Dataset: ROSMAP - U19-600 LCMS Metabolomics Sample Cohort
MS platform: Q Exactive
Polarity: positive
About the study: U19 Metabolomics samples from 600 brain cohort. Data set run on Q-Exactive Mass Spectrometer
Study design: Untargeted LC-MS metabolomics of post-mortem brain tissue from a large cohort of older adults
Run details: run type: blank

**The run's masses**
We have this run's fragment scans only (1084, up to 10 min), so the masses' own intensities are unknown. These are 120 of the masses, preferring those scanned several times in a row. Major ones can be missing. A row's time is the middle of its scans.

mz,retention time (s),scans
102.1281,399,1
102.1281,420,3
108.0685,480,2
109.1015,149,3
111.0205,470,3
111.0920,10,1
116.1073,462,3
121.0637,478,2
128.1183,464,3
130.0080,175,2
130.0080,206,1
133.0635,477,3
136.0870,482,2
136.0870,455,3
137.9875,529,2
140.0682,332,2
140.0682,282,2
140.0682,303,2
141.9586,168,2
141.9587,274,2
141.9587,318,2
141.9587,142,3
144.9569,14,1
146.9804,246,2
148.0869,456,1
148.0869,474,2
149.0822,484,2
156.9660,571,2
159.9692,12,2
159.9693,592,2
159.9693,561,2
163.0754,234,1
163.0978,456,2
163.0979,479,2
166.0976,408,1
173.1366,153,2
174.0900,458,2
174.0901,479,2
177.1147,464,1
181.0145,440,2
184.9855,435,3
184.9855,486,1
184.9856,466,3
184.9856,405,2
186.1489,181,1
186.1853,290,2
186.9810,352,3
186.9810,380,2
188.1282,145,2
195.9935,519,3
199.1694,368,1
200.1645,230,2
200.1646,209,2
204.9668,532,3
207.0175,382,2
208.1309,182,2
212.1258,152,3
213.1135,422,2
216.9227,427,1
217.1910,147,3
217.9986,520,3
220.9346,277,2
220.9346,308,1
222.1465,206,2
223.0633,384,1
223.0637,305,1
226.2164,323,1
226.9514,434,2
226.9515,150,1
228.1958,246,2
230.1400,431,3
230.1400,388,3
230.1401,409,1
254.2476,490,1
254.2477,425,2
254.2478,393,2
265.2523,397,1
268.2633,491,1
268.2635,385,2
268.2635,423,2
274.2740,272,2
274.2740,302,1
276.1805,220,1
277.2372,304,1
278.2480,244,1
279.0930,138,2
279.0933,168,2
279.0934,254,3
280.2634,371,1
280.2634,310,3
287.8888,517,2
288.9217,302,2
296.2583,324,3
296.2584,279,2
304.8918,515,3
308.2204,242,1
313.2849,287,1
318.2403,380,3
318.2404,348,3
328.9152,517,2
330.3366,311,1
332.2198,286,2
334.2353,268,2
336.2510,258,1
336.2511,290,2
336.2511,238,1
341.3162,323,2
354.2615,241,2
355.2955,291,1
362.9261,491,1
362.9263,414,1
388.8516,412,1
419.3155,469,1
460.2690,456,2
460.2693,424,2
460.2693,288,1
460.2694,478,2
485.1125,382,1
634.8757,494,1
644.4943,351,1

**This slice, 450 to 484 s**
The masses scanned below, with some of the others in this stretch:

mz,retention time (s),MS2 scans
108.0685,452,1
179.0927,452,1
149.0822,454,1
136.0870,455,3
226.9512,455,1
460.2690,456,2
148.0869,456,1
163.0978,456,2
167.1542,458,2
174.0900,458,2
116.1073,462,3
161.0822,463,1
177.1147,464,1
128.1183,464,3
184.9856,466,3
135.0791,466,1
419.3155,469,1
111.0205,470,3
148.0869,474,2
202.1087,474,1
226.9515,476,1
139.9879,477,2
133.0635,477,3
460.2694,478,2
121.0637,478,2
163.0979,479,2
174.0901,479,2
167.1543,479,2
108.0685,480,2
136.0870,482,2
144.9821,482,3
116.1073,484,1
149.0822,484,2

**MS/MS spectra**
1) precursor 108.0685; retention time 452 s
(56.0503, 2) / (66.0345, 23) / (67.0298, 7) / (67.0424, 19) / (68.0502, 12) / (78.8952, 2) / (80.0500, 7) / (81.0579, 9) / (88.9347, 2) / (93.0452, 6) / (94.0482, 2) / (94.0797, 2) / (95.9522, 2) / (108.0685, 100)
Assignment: Mass differences fit HCN to 81.0579.

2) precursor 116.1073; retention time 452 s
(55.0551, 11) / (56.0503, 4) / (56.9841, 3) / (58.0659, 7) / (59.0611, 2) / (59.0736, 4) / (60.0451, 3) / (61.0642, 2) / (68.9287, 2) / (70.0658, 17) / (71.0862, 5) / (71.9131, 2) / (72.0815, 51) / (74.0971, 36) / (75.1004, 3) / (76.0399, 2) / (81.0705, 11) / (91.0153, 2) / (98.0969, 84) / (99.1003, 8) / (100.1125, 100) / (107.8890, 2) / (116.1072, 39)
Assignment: Ion formula C6H14NO+; adduct and structure open. Likely class: Organooxygen compounds.
Annotated peaks:
- m/z 55.0551 C4H7+
- m/z 58.0659 C3H8N+
- m/z 70.0658 C4H8N+
- m/z 71.0862 C5H11+
- m/z 72.0815 C4H10N+
- m/z 74.0971 C4H12N+
- m/z 81.0705 C6H9+
- m/z 98.0969 C6H12N+
- m/z 116.1072 C6H14NO+ (precursor)

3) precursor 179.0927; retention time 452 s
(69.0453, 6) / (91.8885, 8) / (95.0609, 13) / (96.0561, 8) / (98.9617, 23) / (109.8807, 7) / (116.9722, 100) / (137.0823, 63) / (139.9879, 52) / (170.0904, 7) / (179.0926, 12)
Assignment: Ion formula C8H11N4O+; adduct and structure open. A better scan would help confirm this. Much of the strong signal is not assigned to this ion.

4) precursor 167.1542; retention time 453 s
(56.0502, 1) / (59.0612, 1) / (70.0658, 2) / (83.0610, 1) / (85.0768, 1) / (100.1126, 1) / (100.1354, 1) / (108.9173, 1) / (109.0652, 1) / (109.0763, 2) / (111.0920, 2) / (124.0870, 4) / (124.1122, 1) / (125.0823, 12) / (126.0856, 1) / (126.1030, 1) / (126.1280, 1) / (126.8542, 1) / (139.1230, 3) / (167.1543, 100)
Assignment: Best ion formula, uncertain: C10H19N2+. This spectrum alone may not be enough to confirm it.

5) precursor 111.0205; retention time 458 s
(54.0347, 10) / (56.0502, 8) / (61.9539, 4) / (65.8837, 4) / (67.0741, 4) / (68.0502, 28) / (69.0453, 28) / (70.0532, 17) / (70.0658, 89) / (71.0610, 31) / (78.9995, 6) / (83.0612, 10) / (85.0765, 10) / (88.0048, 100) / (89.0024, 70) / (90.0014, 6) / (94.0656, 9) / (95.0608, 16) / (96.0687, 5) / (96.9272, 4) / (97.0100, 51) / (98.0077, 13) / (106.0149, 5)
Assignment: No confident match or formula.

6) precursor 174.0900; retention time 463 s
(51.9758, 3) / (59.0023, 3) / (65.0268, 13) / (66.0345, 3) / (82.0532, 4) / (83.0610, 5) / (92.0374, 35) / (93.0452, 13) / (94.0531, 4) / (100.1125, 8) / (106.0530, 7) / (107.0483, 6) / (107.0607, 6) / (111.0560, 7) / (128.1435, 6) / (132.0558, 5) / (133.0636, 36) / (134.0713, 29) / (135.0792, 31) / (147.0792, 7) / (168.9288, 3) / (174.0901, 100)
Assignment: Mass differences fit HCN to 147.0792.

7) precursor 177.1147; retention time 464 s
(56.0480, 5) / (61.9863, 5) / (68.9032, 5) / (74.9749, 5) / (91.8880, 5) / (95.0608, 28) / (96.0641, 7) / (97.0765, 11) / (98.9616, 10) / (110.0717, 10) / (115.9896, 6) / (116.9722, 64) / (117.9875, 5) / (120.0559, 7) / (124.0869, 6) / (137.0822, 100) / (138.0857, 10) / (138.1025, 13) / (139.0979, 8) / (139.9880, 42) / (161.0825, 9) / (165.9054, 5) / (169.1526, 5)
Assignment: Likely formula C9H12N4 ([M+H]+, ion C9H13N4+). A better scan would help confirm this.
Annotated peaks:
- m/z 95.0608 C5H7N2+
- m/z 97.0765 C5H9N2+
- m/z 110.0717 C5H8N3+
- m/z 120.0559 C6H6N3+
- m/z 124.0869 C6H10N3+
- m/z 137.0822 C6H9N4+
- m/z 138.1025 C7H12N3+
- m/z 139.0979 C6H11N4+
- m/z 161.0825 C8H9N4+

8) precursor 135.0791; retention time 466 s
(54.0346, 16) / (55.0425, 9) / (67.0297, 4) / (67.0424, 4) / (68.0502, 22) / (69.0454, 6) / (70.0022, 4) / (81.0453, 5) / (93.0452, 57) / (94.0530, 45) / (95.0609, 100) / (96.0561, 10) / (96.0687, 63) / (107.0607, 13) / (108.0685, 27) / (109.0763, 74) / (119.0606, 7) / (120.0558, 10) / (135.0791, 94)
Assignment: Mass differences fit HCN to 108.0685.

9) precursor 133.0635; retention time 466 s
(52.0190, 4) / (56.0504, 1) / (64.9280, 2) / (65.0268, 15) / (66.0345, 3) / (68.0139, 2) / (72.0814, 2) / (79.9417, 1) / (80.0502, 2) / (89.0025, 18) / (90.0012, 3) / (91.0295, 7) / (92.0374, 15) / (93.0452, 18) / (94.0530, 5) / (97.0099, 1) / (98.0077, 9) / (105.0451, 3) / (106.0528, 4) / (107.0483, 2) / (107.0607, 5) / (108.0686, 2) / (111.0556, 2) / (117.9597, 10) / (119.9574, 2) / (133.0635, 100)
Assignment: Mass differences fit HCN to 106.0528.

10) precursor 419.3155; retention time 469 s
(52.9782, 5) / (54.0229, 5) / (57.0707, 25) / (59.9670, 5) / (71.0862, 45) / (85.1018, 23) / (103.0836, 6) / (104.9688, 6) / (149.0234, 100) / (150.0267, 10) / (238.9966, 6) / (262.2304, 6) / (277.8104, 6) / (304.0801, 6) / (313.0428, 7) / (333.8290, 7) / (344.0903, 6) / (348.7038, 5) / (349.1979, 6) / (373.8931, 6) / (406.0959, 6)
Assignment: Best ion formula, uncertain: C26H43O4+. A better scan would help confirm this.
Annotated peaks:
- m/z 57.0707 C4H9+
- m/z 71.0862 C5H11+
- m/z 85.1018 C6H13+
- m/z 149.0234 C8H5O3+

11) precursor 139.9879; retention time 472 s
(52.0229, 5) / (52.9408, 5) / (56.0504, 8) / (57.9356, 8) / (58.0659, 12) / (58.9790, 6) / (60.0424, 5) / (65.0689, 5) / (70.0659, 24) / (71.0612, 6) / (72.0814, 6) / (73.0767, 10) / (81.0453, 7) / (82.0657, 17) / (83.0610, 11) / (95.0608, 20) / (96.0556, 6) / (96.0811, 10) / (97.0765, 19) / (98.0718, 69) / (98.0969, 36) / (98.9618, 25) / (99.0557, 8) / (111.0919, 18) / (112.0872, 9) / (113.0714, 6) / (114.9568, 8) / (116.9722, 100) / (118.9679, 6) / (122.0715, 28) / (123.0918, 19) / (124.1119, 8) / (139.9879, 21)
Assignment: Likely inorganic or metal-containing ion. A better scan would help confirm this.

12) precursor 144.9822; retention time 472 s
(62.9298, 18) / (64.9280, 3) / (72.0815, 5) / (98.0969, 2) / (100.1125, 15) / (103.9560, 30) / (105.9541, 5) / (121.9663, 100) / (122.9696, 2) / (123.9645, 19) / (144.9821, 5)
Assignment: Likely inorganic or metal-containing ion.

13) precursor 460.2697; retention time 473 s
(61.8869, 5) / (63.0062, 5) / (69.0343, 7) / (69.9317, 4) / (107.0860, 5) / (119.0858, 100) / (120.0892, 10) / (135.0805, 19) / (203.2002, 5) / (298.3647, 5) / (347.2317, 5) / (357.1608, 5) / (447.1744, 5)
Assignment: Best ion formula, uncertain: C26H38NO6+. A better scan would help confirm this.
Annotated peaks:
- m/z 69.0343 C4H5O+
- m/z 107.0860 C8H11+
- m/z 119.0858 C9H11+
- m/z 135.0805 C9H11O+
- m/z 203.2002 C12H27O2+

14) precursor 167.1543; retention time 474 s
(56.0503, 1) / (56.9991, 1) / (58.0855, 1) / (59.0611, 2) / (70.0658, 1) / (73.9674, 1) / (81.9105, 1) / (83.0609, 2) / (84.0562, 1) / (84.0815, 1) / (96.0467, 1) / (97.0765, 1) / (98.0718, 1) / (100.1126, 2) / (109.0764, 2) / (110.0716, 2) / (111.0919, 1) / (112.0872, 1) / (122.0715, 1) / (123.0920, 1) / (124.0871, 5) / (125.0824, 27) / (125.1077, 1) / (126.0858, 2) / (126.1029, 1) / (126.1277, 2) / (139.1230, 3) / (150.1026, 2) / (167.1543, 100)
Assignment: Best ion formula, uncertain: C10H19N2+. A better scan would help confirm this.

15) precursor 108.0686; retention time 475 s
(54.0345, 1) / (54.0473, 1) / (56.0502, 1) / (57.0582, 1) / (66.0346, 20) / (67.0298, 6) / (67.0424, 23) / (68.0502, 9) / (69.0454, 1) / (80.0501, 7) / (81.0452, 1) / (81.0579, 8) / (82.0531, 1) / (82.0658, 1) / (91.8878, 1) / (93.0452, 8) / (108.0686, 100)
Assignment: Mass differences fit HCN to 81.0579.

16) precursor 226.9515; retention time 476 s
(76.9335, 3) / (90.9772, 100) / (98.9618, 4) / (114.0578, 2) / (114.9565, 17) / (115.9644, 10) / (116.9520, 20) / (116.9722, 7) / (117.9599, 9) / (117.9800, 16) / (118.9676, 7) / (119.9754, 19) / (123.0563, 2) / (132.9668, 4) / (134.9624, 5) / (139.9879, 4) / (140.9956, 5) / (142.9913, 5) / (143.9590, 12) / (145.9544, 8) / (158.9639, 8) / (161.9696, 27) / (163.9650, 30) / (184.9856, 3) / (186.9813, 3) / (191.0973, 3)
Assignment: Likely salt cluster ion.

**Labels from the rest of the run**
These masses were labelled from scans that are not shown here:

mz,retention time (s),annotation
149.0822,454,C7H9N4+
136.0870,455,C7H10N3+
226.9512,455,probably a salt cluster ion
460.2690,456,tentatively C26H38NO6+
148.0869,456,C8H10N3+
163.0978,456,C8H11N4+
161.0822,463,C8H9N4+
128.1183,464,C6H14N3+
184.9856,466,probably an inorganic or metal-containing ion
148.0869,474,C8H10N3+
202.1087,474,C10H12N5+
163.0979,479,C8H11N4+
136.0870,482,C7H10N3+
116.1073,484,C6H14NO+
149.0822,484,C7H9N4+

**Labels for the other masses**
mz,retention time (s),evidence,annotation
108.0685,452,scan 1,unassigned
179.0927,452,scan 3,probably C8H11N4O+ (the spectrum may be mixed)
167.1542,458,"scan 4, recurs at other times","tentatively C10H19N2+ (perhaps background, or a peak's tail)"
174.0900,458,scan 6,unassigned
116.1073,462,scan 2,C6H14NO+
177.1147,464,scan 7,probably C9H12N4 [M+H]+
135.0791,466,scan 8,unassigned
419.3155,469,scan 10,tentatively C26H43O4+
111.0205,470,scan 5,unassigned
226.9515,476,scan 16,probably a salt cluster ion
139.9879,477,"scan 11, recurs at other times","probably an inorganic or metal-containing ion (perhaps background, or a peak's tail)"
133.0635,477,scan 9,unassigned
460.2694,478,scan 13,tentatively C26H38NO6+
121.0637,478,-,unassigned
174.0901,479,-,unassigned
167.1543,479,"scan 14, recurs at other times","tentatively C10H19N2+ (perhaps background, or a peak's tail)"
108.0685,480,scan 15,unassigned
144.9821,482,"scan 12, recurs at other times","probably an inorganic or metal-containing ion (perhaps background, or a peak's tail)"